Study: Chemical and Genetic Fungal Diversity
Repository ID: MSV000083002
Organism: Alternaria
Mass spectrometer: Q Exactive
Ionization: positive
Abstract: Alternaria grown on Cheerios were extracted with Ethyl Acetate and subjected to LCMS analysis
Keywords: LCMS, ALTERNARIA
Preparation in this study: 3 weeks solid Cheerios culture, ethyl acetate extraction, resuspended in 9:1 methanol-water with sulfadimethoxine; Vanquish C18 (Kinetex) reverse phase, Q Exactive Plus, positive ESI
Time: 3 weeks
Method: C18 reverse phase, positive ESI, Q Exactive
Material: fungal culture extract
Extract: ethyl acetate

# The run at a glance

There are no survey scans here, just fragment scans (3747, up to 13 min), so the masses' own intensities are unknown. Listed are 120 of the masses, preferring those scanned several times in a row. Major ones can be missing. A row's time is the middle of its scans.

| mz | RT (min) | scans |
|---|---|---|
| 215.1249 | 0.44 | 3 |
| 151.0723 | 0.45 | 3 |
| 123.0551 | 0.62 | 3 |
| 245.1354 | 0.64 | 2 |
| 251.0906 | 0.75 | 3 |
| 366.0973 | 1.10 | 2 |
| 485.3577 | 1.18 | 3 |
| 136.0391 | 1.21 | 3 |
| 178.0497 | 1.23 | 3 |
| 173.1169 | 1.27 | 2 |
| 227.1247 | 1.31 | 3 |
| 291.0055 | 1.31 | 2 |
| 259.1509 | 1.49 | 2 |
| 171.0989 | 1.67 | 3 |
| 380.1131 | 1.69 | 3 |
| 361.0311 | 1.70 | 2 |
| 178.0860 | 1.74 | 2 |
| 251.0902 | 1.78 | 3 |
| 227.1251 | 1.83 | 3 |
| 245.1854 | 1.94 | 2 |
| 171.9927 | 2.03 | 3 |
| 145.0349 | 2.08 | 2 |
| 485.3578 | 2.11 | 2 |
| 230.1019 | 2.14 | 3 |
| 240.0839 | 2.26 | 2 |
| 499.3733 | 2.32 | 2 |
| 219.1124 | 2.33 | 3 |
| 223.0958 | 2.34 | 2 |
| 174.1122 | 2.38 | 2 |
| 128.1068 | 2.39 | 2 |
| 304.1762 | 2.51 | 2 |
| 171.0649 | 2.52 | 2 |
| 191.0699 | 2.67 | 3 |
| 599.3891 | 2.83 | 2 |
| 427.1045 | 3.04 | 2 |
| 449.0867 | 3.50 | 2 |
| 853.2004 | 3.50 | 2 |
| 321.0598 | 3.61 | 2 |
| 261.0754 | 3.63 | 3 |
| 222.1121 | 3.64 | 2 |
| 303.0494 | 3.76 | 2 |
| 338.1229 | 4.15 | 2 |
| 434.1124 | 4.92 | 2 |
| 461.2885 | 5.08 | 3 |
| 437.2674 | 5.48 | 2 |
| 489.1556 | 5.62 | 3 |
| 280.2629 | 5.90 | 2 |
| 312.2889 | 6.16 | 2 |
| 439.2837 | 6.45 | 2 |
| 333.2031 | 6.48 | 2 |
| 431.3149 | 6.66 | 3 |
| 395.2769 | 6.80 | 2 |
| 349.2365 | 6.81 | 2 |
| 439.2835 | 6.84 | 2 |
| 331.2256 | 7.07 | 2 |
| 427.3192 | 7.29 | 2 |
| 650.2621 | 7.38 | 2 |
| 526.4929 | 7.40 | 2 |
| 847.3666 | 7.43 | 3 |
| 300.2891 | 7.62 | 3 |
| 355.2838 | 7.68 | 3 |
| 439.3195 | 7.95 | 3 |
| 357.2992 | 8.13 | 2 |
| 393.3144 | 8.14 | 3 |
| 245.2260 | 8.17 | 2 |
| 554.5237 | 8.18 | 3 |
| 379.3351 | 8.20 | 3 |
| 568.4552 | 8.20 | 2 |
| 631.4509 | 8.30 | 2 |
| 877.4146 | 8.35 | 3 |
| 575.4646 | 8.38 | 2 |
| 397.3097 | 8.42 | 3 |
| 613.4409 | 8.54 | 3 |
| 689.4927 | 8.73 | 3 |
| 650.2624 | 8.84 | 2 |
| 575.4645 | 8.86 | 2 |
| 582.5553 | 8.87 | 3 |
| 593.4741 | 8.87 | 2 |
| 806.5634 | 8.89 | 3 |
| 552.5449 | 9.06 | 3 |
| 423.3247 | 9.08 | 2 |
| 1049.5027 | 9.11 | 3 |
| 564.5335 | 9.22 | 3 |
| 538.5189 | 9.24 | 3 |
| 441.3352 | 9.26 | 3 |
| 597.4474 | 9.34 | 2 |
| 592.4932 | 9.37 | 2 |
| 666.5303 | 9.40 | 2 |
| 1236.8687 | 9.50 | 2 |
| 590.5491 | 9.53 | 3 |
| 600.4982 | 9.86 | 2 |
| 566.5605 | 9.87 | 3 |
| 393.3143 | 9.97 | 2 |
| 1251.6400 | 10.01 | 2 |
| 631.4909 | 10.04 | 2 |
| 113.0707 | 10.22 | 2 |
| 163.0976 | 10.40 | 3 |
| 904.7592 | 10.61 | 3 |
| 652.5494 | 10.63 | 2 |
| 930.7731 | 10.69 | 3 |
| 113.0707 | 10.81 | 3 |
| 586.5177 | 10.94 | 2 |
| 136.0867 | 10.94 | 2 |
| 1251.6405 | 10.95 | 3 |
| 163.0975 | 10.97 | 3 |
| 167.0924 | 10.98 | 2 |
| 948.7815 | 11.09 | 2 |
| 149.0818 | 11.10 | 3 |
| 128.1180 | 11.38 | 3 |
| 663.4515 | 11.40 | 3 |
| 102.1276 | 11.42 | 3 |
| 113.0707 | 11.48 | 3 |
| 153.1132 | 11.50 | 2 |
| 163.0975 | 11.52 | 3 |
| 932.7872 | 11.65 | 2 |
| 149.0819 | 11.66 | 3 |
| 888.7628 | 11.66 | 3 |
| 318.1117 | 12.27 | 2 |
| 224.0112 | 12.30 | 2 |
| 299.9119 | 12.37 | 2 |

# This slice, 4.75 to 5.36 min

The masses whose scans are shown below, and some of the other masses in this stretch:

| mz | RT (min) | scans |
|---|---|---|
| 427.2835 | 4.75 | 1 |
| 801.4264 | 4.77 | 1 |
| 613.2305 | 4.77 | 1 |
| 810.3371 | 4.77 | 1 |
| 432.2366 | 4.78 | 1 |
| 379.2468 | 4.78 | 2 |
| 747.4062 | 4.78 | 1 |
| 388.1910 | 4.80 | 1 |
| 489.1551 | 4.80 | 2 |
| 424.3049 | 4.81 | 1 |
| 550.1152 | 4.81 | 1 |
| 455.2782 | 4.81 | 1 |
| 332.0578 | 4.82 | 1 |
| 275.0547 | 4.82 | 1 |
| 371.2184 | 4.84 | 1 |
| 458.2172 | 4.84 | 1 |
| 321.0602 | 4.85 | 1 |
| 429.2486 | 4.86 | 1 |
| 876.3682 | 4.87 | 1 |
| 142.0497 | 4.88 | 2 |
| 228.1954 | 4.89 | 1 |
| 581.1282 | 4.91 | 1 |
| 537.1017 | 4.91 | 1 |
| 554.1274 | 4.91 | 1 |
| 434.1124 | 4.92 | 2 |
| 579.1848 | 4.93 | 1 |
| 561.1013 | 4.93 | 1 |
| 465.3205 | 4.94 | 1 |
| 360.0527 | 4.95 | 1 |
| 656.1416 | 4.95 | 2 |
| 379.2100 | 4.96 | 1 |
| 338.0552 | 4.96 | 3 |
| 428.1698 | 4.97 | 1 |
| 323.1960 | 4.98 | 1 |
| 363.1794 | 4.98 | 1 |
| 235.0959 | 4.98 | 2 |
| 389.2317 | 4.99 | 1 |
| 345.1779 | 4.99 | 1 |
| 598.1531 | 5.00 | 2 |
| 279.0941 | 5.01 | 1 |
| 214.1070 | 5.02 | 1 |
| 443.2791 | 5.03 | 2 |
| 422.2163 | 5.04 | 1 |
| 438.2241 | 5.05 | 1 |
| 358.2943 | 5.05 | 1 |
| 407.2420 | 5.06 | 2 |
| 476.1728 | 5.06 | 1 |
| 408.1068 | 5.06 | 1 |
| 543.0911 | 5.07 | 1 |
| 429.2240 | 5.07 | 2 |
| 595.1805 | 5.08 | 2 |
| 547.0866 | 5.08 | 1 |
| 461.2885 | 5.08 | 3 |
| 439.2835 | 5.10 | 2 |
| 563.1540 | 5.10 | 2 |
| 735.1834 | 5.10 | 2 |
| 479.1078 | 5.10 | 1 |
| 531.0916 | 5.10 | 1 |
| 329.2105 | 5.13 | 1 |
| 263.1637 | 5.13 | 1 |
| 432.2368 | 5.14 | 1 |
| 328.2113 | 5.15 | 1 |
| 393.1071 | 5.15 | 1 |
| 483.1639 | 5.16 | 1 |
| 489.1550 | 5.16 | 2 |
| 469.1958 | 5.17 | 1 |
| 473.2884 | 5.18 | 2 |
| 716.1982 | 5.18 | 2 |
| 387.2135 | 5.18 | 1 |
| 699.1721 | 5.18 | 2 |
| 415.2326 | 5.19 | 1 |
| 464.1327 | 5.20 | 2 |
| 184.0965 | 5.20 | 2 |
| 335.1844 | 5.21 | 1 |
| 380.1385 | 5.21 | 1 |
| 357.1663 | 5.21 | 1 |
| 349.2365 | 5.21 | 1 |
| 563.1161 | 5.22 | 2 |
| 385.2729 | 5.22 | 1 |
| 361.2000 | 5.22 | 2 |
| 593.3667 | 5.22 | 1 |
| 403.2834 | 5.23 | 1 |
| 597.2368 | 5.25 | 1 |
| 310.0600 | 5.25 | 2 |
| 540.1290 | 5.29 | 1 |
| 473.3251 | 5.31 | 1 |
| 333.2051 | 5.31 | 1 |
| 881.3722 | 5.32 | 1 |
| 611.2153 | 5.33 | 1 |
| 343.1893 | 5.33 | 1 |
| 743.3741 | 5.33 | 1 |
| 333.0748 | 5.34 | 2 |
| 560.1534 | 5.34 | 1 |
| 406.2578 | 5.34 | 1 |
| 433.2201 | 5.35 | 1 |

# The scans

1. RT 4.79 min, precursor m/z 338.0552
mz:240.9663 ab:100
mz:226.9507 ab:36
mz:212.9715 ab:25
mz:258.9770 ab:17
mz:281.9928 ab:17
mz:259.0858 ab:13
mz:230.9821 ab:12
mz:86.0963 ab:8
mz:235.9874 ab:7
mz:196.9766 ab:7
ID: Reads as inorganic or metal-containing ion. Confidence 0.80.

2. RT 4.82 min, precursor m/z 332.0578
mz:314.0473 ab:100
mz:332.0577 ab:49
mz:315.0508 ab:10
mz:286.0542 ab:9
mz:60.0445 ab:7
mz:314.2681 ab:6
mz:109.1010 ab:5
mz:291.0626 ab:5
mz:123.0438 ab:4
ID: Ion formula probably C16H14NO5S+. Confidence 0.60.
Peak formulas, by exact mass:
60.0445 C2H6NO+
123.0438 C7H7O2+
314.0473 C16H12NO4S+ loss of H2O
332.0577 C16H14NO5S+ (precursor)
Chance of each structure for C16H13NO5S [M+H]+:
0.16 Altenusinoide A, COc1cc(O)c(C(=O)O)c(-c2c(C)cc(O)c3ncsc23)c1
0.10 Altenusinoide B, COc1cc(O)c(C(=O)O)c(-c2cc(O)c3ncsc3c2C)c1
0.74 not listed

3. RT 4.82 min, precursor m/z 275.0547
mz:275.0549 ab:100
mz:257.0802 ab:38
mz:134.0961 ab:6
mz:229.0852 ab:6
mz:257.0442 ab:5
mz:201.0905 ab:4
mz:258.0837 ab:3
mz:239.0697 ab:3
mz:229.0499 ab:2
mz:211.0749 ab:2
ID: Ion formula probably C14H11O6+.

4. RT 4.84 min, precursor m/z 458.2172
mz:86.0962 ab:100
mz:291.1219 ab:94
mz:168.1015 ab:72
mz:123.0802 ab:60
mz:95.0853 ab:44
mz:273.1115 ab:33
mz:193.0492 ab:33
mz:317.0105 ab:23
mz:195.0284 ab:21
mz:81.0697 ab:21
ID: The ion is C25H32NO7+. A better scan would help confirm this. Confidence 0.90.
Peak formulas, by exact mass:
81.0697 C6H9+
86.0962 C5H12N+
95.0853 C7H11+
123.0802 C8H11O+
168.1015 C9H14NO2+
193.0492 C10H9O4+
195.0284 C9H7O5+
273.1115 C16H17O4+ loss of C9H15NO3
291.1219 C16H19O5+ loss of C9H13NO2

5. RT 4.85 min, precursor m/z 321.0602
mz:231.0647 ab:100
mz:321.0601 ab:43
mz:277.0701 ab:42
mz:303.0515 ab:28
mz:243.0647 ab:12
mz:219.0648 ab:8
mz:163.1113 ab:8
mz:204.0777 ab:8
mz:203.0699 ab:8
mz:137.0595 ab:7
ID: [M+H]+ of C15H12O8; a weak lead is alternarian acid, COc1cc(O)c(C(=O)O)c(-c2c(C)cc(C(=O)O)oc2=O)c1 or something close to it. Confidence 0.54.
Peak formulas, by exact mass:
137.0595 C8H9O2+ loss of C7H4O6
203.0699 C12H11O3+ loss of C3H2O5
219.0648 C12H11O4+ loss of C3H2O4
231.0647 C13H11O4+ loss of C2H2O4
243.0647 C14H11O4+ loss of CH2O4
277.0701 C14H13O6+ loss of CO2
321.0601 C15H13O8+ (precursor)
Chance of each structure for C15H12O8 [M+H]+:
0.10 alternarian acid, COc1cc(O)c(C(=O)O)c(-c2c(C)cc(C(=O)O)oc2=O)c1
0.05 Alternatain B, COc1cc(O)c(C(=O)O)c(-c2cc(=O)oc(C(=O)O)c2C)c1
0.85 not listed

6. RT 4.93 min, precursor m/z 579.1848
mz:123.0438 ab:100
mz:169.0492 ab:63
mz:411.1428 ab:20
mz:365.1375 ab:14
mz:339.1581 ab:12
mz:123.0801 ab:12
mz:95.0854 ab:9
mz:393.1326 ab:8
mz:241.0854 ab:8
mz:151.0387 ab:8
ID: Ion formula probably C31H31O11+. Confidence 0.78.
Peak formulas, by exact mass:
95.0854 C7H11+
123.0438 C7H7O2+
123.0801 C8H11O+
151.0387 C8H7O3+
169.0492 C8H9O4+
241.0854 C15H13O3+
339.1581 C21H23O4+
365.1375 C22H21O5+
393.1326 C23H21O6+ loss of C8H10O5
411.1428 C23H23O7+ loss of C8H8O4

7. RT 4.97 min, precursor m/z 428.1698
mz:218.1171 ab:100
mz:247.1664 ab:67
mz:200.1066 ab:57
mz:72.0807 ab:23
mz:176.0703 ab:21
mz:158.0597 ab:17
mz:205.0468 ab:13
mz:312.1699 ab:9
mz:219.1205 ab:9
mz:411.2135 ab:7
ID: C23H26NO7+; most likely C23H25NO7 as [M+H]+. No structure assigned. Confidence 0.80.
Peak formulas, by exact mass:
72.0807 C4H10N+
158.0597 C10H8NO+
176.0703 C10H10NO2+
200.1066 C13H14NO+
218.1171 C13H16NO2+
Chance of each structure for C23H25NO7 [M+H]+:
0.18 CC1CCCC(Nc2ccccc2C(=O)O)CC(=O)c2c(O)cc(O)cc2CC(=O)O1 (in silico)
0.82 not listed

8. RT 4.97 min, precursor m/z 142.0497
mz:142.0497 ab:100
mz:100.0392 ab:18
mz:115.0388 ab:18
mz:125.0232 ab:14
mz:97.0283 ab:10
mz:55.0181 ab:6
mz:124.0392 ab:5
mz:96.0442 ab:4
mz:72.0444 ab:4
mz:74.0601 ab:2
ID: The ion is C6H8NO3+. Confidence 0.99.
Peak formulas, by exact mass:
55.0181 C3H3O+ loss of C3H5NO2
72.0444 C3H6NO+ loss of C3H2O2
96.0442 C5H6NO+ loss of CH2O2
97.0283 C5H5O2+ loss of CH3NO
100.0392 C4H6NO2+ loss of C2H2O
115.0388 C5H7O3+ loss of HCN
124.0392 C6H6NO2+ loss of H2O
125.0232 C6H5O3+ loss of NH3
142.0497 C6H8NO3+ (precursor)

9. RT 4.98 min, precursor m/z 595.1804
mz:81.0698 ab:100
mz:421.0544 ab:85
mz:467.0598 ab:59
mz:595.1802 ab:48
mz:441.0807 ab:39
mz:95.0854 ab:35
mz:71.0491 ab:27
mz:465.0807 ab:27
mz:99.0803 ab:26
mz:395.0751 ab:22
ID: Tentative formulas, best first: C31H31O12+, score 0.70. If right, neutral C31H30O12, [M+H]+. If C31H31O12+: peaks explained: 467.0598 C23H15O11+, 465.0807 C24H17O10+, 441.0807 C22H17O10+, 421.0544 C22H13O9+, 395.0751 C21H15O8+, 99.0803 C6H11O+, 95.0854 C7H11+, 81.0698 C6H9+, 71.0491 C4H7O+.

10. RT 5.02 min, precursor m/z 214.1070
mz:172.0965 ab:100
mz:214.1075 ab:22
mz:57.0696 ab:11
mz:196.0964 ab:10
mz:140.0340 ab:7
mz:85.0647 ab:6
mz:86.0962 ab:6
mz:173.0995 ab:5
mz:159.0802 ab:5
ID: C10H16NO4+; most likely C10H15NO4 as [M+H]+. No structure assigned. Confidence 0.70.
Peak formulas, by exact mass:
57.0696 C4H9+ loss of C6H7NO4
85.0647 C5H9O+ loss of C5H7NO3
86.0962 C5H12N+ loss of C5H4O4
140.0340 C6H6NO3+ loss of C4H10O
172.0965 C8H14NO3+ loss of C2H2O
196.0964 C10H14NO3+ loss of H2O
214.1075 C10H16NO4+ (precursor)

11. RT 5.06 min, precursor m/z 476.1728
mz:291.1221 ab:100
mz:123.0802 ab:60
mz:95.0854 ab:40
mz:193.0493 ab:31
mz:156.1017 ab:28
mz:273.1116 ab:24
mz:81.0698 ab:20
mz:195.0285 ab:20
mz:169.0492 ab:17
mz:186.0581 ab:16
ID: Tentative formulas, best first: C24H30NO7S+, score 0.69. If C24H30NO7S+: assigned ions: 291.1221 C16H19O5+, 273.1116 C16H17O4+, 195.0285 C9H7O5+, 193.0493 C10H9O4+, 186.0581 C8H12NO2S+, 169.0492 C8H9O4+, 156.1017 C8H14NO2+, 123.0802 C8H11O+, 95.0854 C7H11+, 81.0698 C6H9+.

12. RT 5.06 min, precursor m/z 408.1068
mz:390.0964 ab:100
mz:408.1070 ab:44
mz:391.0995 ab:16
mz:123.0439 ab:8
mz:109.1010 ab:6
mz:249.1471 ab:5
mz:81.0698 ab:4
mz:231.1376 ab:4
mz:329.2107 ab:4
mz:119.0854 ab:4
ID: C22H18NO7+; most likely C22H17NO7 as [M+H]+. No structure assigned. Confidence 0.77.
Peak formulas, by exact mass:
81.0698 C6H9+
119.0854 C9H11+
123.0439 C7H7O2+
390.0964 C22H16NO6+ loss of H2O
408.1070 C22H18NO7+ (precursor)

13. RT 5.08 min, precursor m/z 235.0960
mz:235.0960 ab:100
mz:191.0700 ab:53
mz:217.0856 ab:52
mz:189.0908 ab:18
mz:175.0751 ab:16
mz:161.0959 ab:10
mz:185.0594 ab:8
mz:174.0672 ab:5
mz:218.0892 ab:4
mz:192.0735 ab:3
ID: C13H15O4+; most likely C13H14O4 as [M+H]+. No structure assigned. Confidence 0.83.
Peak formulas, by exact mass:
161.0959 C11H13O+ loss of C2H2O3
175.0751 C11H11O2+ loss of C2H4O2
185.0594 C12H9O2+
189.0908 C12H13O2+ loss of CH2O2
191.0700 C11H11O3+ loss of C2H4O
217.0856 C13H13O3+ loss of H2O
235.0960 C13H15O4+ (precursor)

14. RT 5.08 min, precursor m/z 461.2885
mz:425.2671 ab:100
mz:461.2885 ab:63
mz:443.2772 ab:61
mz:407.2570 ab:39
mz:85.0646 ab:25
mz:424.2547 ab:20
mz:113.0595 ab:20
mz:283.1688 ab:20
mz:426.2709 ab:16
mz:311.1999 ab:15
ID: The ion is C27H41O6+. Confidence 1.00.
Peak formulas, by exact mass:
85.0646 C5H9O+
113.0595 C6H9O2+
283.1688 C19H23O2+ loss of C8H18O4
311.1999 C21H27O2+ loss of C6H14O4
407.2570 C27H35O3+ loss of 3 H2O
425.2671 C27H37O4+ loss of 2 H2O
443.2772 C27H39O5+ loss of H2O
461.2885 C27H41O6+ (precursor)

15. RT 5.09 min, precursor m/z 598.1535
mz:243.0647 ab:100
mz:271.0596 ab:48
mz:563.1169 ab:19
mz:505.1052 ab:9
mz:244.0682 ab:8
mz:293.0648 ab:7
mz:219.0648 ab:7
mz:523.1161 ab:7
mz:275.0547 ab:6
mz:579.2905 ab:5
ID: C29H28NO13+; most likely C29H24O13 as [M+NH4]+. No structure assigned. Confidence 0.94.
Peak formulas, by exact mass:
219.0648 C12H11O4+
243.0647 C14H11O4+
271.0596 C15H11O5+
275.0547 C14H11O6+
293.0648 C14H13O7+
563.1169 C29H23O12+ loss of H2O + NH3

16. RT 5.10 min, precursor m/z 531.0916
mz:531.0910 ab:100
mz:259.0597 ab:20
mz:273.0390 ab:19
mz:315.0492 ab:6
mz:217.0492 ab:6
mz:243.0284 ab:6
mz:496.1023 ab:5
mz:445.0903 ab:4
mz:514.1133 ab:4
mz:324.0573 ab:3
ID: C28H19O11+; most likely C28H18O11 as [M+H]+. No structure assigned. Confidence 0.92.
Peak formulas, by exact mass:
217.0492 C12H9O4+
243.0284 C13H7O5+
259.0597 C14H11O5+
273.0390 C14H9O6+
315.0492 C16H11O7+
445.0903 C25H17O8+ loss of C3H2O3
531.0910 C28H19O11+ (precursor)
Chance of each structure for C28H18O11 [M+H]+:
0.22 dialtenuisol, COc1cc(O)c2c(=O)oc3c(-c4c(O)cc5c(c4O)c(=O)oc4cc(O)cc(C)c45)c(O)c(O)cc3c2c1
0.06 Ustilaginoidin B, Cc1cc(=O)c2c(O)c3c(O)cc(O)c(-c4c(O)cc(O)c5c(O)c6c(=O)cc(CO)oc6cc45)c3cc2o1
0.72 not listed

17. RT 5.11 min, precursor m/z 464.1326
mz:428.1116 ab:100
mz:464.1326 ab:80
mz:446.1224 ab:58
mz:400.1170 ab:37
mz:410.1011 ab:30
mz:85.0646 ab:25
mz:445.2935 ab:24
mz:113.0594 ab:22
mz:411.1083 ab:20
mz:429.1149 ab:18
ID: C25H22NO8+; most likely C25H21NO8 as [M+H]+. No structure assigned. Confidence 0.95.
Peak formulas, by exact mass:
85.0646 C5H9O+
113.0594 C6H9O2+
400.1170 C24H18NO5+ loss of CH2O2 + H2O
410.1011 C25H16NO5+ loss of 3 H2O
411.1083 C25H17NO5+•
428.1116 C25H18NO6+ loss of 2 H2O
446.1224 C25H20NO7+ loss of H2O
464.1326 C25H22NO8+ (precursor)
Chance of each structure for C25H21NO8 [M+H]+:
0.05 Cc1cc2cc3c(c(O)c2c(=O)[nH]1)-c1c(c(O)c2oc4c(c(=O)c2c1O)C(O)CCC4O)CC3 (in silico)
0.05 COc1c2c(c(O)c3c(=O)c4c(oc13)C(O)CCC4O)-c1c(cc3cc[nH]c(=O)c3c1O)CC2 (in silico)
0.90 not listed

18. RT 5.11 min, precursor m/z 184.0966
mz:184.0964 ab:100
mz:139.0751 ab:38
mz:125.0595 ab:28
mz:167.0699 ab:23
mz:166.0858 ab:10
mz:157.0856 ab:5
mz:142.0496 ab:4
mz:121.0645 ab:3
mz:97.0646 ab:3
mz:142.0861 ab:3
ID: C9H14NO3+; most likely C9H13NO3 as [M+H]+. No structure assigned. Confidence 0.93.
Peak formulas, by exact mass:
97.0646 C6H9O+ loss of C3H5NO2
121.0645 C8H9O+ loss of CH5NO2
125.0595 C7H9O2+ loss of C2H5NO
139.0751 C8H11O2+ loss of CH3NO
142.0496 C6H8NO3+ loss of C3H6
142.0861 C7H12NO2+ loss of C2H2O
157.0856 C8H13O3+ loss of HCN
166.0858 C9H12NO2+ loss of H2O
167.0699 C9H11O3+ loss of NH3
184.0964 C9H14NO3+ (precursor)
Chance of each structure for C9H13NO3 [M+H]+:
0.15 3-Aipta, CC(=O)C1=C(O)C(C(C)C)NC1=O
0.85 not listed

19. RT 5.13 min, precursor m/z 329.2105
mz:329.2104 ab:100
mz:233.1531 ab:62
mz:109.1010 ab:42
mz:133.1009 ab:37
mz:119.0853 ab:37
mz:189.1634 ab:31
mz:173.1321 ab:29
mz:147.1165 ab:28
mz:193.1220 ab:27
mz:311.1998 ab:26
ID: Formula only (level 4): ion C21H29O3+; adduct uncertain.
Peak formulas, by exact mass:
109.1010 C8H13+
119.0853 C9H11+
133.1009 C10H13+ loss of C11H16O3
147.1165 C11H15+ loss of C10H14O3
173.1321 C13H17+ loss of C8H12O3
189.1634 C14H21+ loss of C7H8O3
193.1220 C12H17O2+ loss of C9H12O
233.1531 C15H21O2+ loss of C6H8O
311.1998 C21H27O2+ loss of H2O
329.2104 C21H29O3+ (precursor)

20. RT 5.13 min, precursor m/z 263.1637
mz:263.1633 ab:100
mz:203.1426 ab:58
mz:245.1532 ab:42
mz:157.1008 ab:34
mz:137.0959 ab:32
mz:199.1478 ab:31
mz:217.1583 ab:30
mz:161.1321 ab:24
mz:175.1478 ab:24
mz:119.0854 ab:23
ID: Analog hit: Damsin | C=C1C(=O)OC2C1CCC(C)C1CCC(=O)C12C | [M+H]+ | delta +14.0157 | +CH2. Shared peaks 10, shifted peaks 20. That gives C16H22O3 ([M+H]+). The scaffold is a hypothesis.
Peak formulas, by exact mass:
119.0854 C9H11+ loss of C7H12O3
137.0959 C9H13O+ loss of C7H10O2
157.1008 C12H13+ loss of C4H10O3
161.1321 C12H17+ loss of C4H6O3
175.1478 C13H19+ loss of C3H4O3
199.1478 C15H19+ loss of CH2O2 + H2O
203.1426 C14H19O+ loss of C2H4O2
217.1583 C15H21O+ loss of CH2O2
245.1532 C16H21O2+ loss of H2O
263.1633 C16H23O3+ (precursor)

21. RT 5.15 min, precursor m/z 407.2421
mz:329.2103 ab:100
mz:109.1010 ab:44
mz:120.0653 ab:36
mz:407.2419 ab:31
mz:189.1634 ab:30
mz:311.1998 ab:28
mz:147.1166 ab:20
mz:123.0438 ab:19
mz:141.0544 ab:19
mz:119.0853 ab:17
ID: C23H35O6+; most likely C23H34O6 as [M+H]+. No structure assigned. Confidence 0.97.
Peak formulas, by exact mass:
109.1010 C8H13+
119.0853 C9H11+
123.0438 C7H7O2+
141.0544 C7H9O3+
147.1166 C11H15+
189.1634 C14H21+
311.1998 C21H27O2+
329.2103 C21H29O3+ loss of C2H6O3
407.2419 C23H35O6+ (precursor)

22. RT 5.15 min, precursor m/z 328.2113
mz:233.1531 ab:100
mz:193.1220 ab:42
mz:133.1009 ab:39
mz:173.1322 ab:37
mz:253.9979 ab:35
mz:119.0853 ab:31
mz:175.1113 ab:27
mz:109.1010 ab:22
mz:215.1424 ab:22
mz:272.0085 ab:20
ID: C17H30NO5+; most likely C17H26O5 as [M+NH4]+. No structure assigned. Confidence 0.97.
Peak formulas, by exact mass:
109.1010 C8H13+
119.0853 C9H11+
133.1009 C10H13+ loss of C7H17NO5
173.1322 C13H17+
175.1113 C12H15O+
193.1220 C12H17O2+ loss of C5H13NO3
215.1424 C15H19O+
233.1531 C15H21O2+

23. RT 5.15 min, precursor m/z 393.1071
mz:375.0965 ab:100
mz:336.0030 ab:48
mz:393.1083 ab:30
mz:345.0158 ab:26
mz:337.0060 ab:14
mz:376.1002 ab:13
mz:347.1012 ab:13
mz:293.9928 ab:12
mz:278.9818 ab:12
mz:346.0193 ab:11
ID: Ion formula probably C21H17N2O6+.

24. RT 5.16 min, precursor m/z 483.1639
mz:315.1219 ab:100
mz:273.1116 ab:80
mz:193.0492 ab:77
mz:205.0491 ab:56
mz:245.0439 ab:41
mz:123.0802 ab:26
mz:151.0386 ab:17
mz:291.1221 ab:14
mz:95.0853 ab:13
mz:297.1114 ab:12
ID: Tentative formulas, best first: C26H27O9+, score 0.88. If C26H27O9+: fragments: 315.1219 C18H19O5+, 297.1114 C18H17O4+, 291.1221 C16H19O5+, 273.1116 C16H17O4+, 245.0439 C13H9O5+, 205.0491 C11H9O4+, 193.0492 C10H9O4+, 151.0386 C8H7O3+, 123.0802 C8H11O+, 95.0853 C7H11+.

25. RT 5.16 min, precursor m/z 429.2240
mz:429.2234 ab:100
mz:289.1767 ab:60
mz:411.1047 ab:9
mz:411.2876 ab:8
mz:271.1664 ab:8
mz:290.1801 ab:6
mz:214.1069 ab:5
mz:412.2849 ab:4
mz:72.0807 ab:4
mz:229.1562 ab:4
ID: Elutes with scan 21, and the two masses fit one molecule, C23H34O6, as [M+H]+ there and [M+Na]+ here. The ion is then C23H34NaO6+.
Peak formulas, by exact mass:
229.1562 C14H22NaO+
271.1664 C16H24NaO2+ loss of C7H10O4
289.1767 C16H26NaO3+ loss of C7H8O3
429.2234 C23H34NaO6+ (precursor)

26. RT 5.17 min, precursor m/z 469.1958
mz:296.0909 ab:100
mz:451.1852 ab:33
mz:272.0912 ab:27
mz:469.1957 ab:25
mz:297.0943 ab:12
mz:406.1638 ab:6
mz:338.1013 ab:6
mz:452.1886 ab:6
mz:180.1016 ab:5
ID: C25H29N2O7+; most likely C25H28N2O7 as [M+H]+. No structure assigned. Confidence 0.90.
Peak formulas, by exact mass:
180.1016 C10H14NO2+
272.0912 C15H14NO4+ loss of C10H15NO3
296.0909 C17H14NO4+ loss of C8H15NO3
338.1013 C19H16NO5+ loss of C6H13NO2
406.1638 C24H24NO5+ loss of CH5NO2
451.1852 C25H27N2O6+ loss of H2O
469.1957 C25H29N2O7+ (precursor)

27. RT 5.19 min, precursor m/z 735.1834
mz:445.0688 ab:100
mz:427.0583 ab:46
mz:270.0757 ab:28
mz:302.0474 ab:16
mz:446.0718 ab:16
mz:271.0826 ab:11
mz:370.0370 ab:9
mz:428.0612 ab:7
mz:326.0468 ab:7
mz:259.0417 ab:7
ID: Tentative formulas, best first: C30H36N2NaO18+, score 0.45.

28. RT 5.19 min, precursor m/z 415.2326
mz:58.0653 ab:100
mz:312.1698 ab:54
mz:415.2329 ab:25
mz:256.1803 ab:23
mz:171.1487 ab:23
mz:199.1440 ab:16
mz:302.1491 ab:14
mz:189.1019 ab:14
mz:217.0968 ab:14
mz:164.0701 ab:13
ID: Formula C22H30N4O4, ion [M+H]+. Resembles Tentoxin (CC(C)CC1NC(=O)C(C)N(C)C(=O)CNC(=O)C(=Cc2ccccc2)N(C)C1=O) but not peak for peak; possibly an isomer. Belongs to Carboxylic acids and derivatives.
Peak formulas, by exact mass:
58.0653 C3H8N+
171.1487 C9H19N2O+
189.1019 C11H13N2O+
199.1440 C10H19N2O2+
217.0968 C12H13N2O2+ loss of C10H18N2O2
256.1803 C16H22N3+ loss of C6H9NO4
302.1491 C16H20N3O3+ loss of C6H11NO
312.1698 C18H22N3O2+ loss of C4H9NO2
415.2329 C22H31N4O4+ (precursor)

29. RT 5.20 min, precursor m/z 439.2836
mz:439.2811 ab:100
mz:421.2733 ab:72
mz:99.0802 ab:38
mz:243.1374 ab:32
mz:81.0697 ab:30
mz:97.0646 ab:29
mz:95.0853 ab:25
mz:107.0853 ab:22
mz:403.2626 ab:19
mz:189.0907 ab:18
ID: The ion is C28H39O4+. Confidence 0.98.
Peak formulas, by exact mass:
81.0697 C6H9+
95.0853 C7H11+
97.0646 C6H9O+
99.0802 C6H11O+
107.0853 C8H11+
189.0907 C12H13O2+
243.1374 C16H19O2+ loss of C12H20O2
403.2626 C28H35O2+ loss of 2 H2O
421.2733 C28H37O3+ loss of H2O
439.2811 C28H39O4+ (precursor)

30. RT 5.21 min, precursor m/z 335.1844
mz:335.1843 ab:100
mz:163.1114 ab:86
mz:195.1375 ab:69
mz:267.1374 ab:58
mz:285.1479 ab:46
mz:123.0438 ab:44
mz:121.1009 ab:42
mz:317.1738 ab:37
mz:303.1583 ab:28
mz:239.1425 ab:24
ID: The ion is C19H27O5+. Confidence 1.00.
Peak formulas, by exact mass:
123.0438 C7H7O2+
163.1114 C11H15O+ loss of C8H12O4
195.1375 C12H19O2+ loss of C7H8O3
239.1425 C17H19O+
267.1374 C18H19O2+
285.1479 C18H21O3+
303.1583 C18H23O4+ loss of CH4O
317.1738 C19H25O4+ loss of H2O
335.1843 C19H27O5+ (precursor)

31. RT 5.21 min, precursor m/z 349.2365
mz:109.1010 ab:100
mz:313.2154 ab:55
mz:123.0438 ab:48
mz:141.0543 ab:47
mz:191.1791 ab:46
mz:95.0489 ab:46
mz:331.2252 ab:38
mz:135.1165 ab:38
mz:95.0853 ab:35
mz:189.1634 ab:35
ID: C21H33O4+; most likely C21H32O4 as [M+H]+. No structure assigned. Confidence 0.94. Class: Prenol lipids.
Peak formulas, by exact mass:
95.0489 C6H7O+
95.0853 C7H11+
109.1010 C8H13+
123.0438 C7H7O2+
135.1165 C10H15+
141.0543 C7H9O3+
189.1634 C14H21+ loss of C7H12O4
191.1791 C14H23+ loss of C7H10O4
313.2154 C21H29O2+ loss of 2 H2O
331.2252 C21H31O3+ loss of H2O

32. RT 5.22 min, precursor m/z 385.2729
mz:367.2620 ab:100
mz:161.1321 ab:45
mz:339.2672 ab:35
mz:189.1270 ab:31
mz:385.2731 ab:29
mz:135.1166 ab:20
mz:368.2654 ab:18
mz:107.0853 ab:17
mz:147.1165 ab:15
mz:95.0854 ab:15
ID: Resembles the [M+H-H2O]+ spectrum of Methyl Deoxycholate (COC(=O)CCC(C)C1CCC2C3CCC4CC(O)CCC4(C)C3CC(O)C12C, m/z 389.3050); the precursor differs by -H4. (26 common, 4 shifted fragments) That gives C25H37O3+. The link is tentative.
Peak formulas, by exact mass:
95.0854 C7H11+
107.0853 C8H11+
135.1166 C10H15+
147.1165 C11H15+
161.1321 C12H17+
339.2672 C24H35O+ loss of CH2O2
367.2620 C25H35O2+ loss of H2O
385.2731 C25H37O3+ (precursor)

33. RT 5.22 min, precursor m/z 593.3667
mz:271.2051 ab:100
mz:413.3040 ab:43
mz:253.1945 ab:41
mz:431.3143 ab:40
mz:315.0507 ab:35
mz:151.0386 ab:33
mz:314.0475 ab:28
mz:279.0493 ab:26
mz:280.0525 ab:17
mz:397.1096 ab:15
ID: C33H53O9+; most likely C33H52O9 as [M+H]+. No structure assigned. Confidence 0.91. Class: Steroids and steroid derivatives.
Peak formulas, by exact mass:
151.0386 C8H7O3+
253.1945 C19H25+
271.2051 C19H27O+
279.0493 C13H11O7+
413.3040 C27H41O3+ loss of C6H12O6
431.3143 C27H43O4+ loss of C6H10O5

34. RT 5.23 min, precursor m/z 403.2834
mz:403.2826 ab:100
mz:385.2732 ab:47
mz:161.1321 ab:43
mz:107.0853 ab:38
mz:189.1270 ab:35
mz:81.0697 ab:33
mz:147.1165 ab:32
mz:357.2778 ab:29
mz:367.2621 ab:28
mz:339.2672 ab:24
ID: The ion is C25H39O4+. Confidence 1.00.
Peak formulas, by exact mass:
81.0697 C6H9+
107.0853 C8H11+
147.1165 C11H15+
161.1321 C12H17+
189.1270 C13H17O+
339.2672 C24H35O+ loss of CH2O2 + H2O
357.2778 C24H37O2+ loss of CH2O2
367.2621 C25H35O2+ loss of 2 H2O
385.2732 C25H37O3+ loss of H2O
403.2826 C25H39O4+ (precursor)

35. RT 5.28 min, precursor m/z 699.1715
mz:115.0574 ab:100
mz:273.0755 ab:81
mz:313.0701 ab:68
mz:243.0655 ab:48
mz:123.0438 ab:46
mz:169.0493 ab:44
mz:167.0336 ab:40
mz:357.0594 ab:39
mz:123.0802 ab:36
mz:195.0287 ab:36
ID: Fragments with one fitting formula: 169.0493 C8H9O4+, 123.0802 C8H11O+, 123.0438 C7H7O2+. Tentative formulas, best first: C34H35O14S+, score 0.34.

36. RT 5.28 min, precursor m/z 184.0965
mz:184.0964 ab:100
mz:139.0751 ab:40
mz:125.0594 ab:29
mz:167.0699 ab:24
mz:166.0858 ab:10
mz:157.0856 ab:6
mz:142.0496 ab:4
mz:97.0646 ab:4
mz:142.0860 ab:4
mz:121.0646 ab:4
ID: C9H14NO3+; most likely C9H13NO3 as [M+H]+. No structure assigned. Confidence 0.93.
Peak formulas, by exact mass:
97.0646 C6H9O+ loss of C3H5NO2
121.0646 C8H9O+ loss of CH5NO2
125.0594 C7H9O2+ loss of C2H5NO
139.0751 C8H11O2+ loss of CH3NO
142.0496 C6H8NO3+ loss of C3H6
142.0860 C7H12NO2+ loss of C2H2O
157.0856 C8H13O3+ loss of HCN
166.0858 C9H12NO2+ loss of H2O
167.0699 C9H11O3+ loss of NH3
184.0964 C9H14NO3+ (precursor)
Chance of each structure for C9H13NO3 [M+H]+:
0.15 3-Aipta, CC(=O)C1=C(O)C(C(C)C)NC1=O
0.85 not listed

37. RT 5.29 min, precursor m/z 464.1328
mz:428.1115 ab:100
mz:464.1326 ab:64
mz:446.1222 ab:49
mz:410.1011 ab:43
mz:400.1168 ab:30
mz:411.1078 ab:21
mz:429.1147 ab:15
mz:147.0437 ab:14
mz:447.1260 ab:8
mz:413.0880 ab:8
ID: The ion is C25H22NO8+. Confidence 0.99.
Peak formulas, by exact mass:
147.0437 C9H7O2+
400.1168 C24H18NO5+ loss of CH2O2 + H2O
410.1011 C25H16NO5+ loss of 3 H2O
411.1078 C22H19O8+ loss of C3H3N
428.1115 C25H18NO6+ loss of 2 H2O
446.1222 C25H20NO7+ loss of H2O
464.1326 C25H22NO8+ (precursor)

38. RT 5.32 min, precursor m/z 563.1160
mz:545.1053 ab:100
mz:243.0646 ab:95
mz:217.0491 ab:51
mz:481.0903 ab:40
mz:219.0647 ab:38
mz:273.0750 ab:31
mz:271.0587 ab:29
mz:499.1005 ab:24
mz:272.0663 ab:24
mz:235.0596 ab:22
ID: C29H23O12+; most likely C29H22O12 as [M+H]+. No structure assigned. Confidence 0.97.
Peak formulas, by exact mass:
217.0491 C12H9O4+
219.0647 C12H11O4+
235.0596 C12H11O5+
243.0646 C14H11O4+
271.0587 C15H11O5+
273.0750 C15H13O5+
481.0903 C28H17O8+
499.1005 C28H19O9+ loss of CH2O2 + H2O
545.1053 C29H21O11+ loss of H2O

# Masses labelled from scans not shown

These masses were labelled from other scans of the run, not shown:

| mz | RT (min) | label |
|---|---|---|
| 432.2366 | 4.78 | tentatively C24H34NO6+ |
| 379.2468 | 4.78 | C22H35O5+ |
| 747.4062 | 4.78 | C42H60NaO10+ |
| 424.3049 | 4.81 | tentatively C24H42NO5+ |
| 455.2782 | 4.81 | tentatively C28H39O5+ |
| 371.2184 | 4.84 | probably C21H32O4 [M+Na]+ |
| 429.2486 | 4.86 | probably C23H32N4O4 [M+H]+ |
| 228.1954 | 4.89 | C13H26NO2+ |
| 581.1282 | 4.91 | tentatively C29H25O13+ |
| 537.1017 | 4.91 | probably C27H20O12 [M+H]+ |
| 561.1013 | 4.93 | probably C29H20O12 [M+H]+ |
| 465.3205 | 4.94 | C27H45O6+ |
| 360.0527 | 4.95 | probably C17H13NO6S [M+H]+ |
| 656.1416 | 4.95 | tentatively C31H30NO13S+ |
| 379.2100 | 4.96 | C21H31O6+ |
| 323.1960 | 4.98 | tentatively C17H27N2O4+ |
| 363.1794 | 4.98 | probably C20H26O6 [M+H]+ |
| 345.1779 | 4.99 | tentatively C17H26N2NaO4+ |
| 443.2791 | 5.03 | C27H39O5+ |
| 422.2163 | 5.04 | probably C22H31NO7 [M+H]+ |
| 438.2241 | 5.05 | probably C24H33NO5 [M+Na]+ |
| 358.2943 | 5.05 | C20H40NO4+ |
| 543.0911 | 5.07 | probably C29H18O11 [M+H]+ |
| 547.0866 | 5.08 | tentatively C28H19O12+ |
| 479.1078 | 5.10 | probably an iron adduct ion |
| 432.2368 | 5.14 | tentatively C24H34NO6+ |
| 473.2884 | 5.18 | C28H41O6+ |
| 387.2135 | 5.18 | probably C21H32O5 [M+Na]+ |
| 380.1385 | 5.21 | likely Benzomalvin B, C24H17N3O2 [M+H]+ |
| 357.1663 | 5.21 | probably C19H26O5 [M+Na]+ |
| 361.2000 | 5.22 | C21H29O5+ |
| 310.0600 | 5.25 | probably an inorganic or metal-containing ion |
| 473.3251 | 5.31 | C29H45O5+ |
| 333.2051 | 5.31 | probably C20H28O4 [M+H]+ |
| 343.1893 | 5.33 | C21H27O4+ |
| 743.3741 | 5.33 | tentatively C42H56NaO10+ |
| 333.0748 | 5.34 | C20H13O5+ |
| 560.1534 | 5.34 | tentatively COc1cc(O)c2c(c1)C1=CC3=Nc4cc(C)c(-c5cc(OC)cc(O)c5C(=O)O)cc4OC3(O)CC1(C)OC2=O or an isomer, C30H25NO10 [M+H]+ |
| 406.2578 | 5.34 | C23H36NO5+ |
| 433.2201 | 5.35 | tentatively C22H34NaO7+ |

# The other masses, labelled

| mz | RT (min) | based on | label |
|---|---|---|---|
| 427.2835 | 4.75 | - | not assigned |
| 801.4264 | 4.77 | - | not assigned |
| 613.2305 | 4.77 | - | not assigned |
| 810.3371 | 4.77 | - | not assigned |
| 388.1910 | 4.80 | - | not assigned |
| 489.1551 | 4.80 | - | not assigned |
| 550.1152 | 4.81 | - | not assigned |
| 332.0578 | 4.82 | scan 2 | tentatively C16H14NO5S+ |
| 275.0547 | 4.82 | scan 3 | tentatively C14H11O6+ |
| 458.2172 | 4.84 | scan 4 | probably C25H32NO7+ |
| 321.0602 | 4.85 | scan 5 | tentatively alternarian acid or an isomer, C15H12O8 [M+H]+ |
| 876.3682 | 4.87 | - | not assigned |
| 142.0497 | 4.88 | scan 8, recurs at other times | C6H8NO3+ (perhaps background, or a peak's tail) |
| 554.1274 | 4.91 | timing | probably [M+NH4]+ of the molecule that gives 537.1017 (C27H20O12) |
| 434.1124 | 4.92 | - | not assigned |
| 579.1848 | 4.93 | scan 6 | tentatively C31H31O11+ |
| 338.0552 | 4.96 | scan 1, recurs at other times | probably an inorganic or metal-containing ion (perhaps background, or a peak's tail) |
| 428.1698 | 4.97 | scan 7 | probably C23H25NO7 [M+H]+ |
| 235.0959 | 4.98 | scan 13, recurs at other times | probably C13H14O4 [M+H]+ (perhaps background, or a peak's tail) |
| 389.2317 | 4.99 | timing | probably [M+H-H2O]+ of the molecule that gives 407.2420 (C23H34O6) |
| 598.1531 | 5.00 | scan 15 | probably C29H24O13 [M+NH4]+ |
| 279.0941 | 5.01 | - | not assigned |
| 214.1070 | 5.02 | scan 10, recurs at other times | probably C10H15NO4 [M+H]+ (perhaps background, or a peak's tail) |
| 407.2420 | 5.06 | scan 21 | probably C23H34O6 [M+H]+ |
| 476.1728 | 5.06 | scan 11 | not assigned |
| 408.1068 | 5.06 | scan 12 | probably C22H17NO7 [M+H]+ |
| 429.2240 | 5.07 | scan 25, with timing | probably [M+Na]+ of the molecule that gives 407.2420 (C23H34O6) |
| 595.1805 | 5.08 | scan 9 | not assigned |
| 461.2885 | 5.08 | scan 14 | C27H41O6+ |
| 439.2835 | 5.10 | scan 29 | C28H39O4+ |
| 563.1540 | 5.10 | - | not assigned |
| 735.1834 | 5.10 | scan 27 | not assigned |
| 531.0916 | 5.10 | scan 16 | probably C28H18O11 [M+H]+ |
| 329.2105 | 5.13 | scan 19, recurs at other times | C21H29O3+ (perhaps background, or a peak's tail) |
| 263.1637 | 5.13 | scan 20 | probably C16H22O3 [M+H]+ |
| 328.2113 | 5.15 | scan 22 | probably C17H26O5 [M+NH4]+ |
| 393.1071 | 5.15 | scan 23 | tentatively C21H17N2O6+ |
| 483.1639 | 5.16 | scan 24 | not assigned |
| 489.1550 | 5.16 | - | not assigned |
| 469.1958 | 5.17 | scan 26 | probably C25H28N2O7 [M+H]+ |
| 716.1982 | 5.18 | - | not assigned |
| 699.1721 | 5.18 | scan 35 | not assigned |
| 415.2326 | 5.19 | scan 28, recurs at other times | tentatively Tentoxin or an isomer, C22H30N4O4 [M+H]+ (perhaps background, or a peak's tail) |
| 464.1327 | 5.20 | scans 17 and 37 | probably C25H21NO8 [M+H]+ |
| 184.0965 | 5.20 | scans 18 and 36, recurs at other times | probably C9H13NO3 [M+H]+ (perhaps background, or a peak's tail) |
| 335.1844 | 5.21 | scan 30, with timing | probably [M+H]+ of the molecule that gives 357.1663 (C19H26O5) |
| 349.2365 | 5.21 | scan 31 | probably C21H32O4 [M+H]+ |
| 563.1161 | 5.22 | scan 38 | probably C29H22O12 [M+H]+ |
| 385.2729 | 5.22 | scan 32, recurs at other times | C25H37O3+ (perhaps background, or a peak's tail) |
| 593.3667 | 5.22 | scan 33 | probably C33H52O9 [M+H]+ |
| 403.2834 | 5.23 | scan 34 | C25H39O4+ |
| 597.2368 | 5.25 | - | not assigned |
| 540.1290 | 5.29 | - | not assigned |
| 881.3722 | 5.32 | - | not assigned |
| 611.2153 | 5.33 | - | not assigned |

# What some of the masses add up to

- At 4.91 min, 2 masses probably come from one molecule, C27H20O12: 537.1017 [M+H]+ and 554.1274 [M+NH4]+.
- At 5.06 min, 3 masses probably come from one molecule, C23H34O6: 407.2420 [M+H]+, 429.2240 [M+Na]+ and 389.2317 [M+H-H2O]+.
- At 5.21 min, 2 masses probably come from one molecule, C19H26O5: 357.1663 [M+Na]+ and 335.1844 [M+H]+.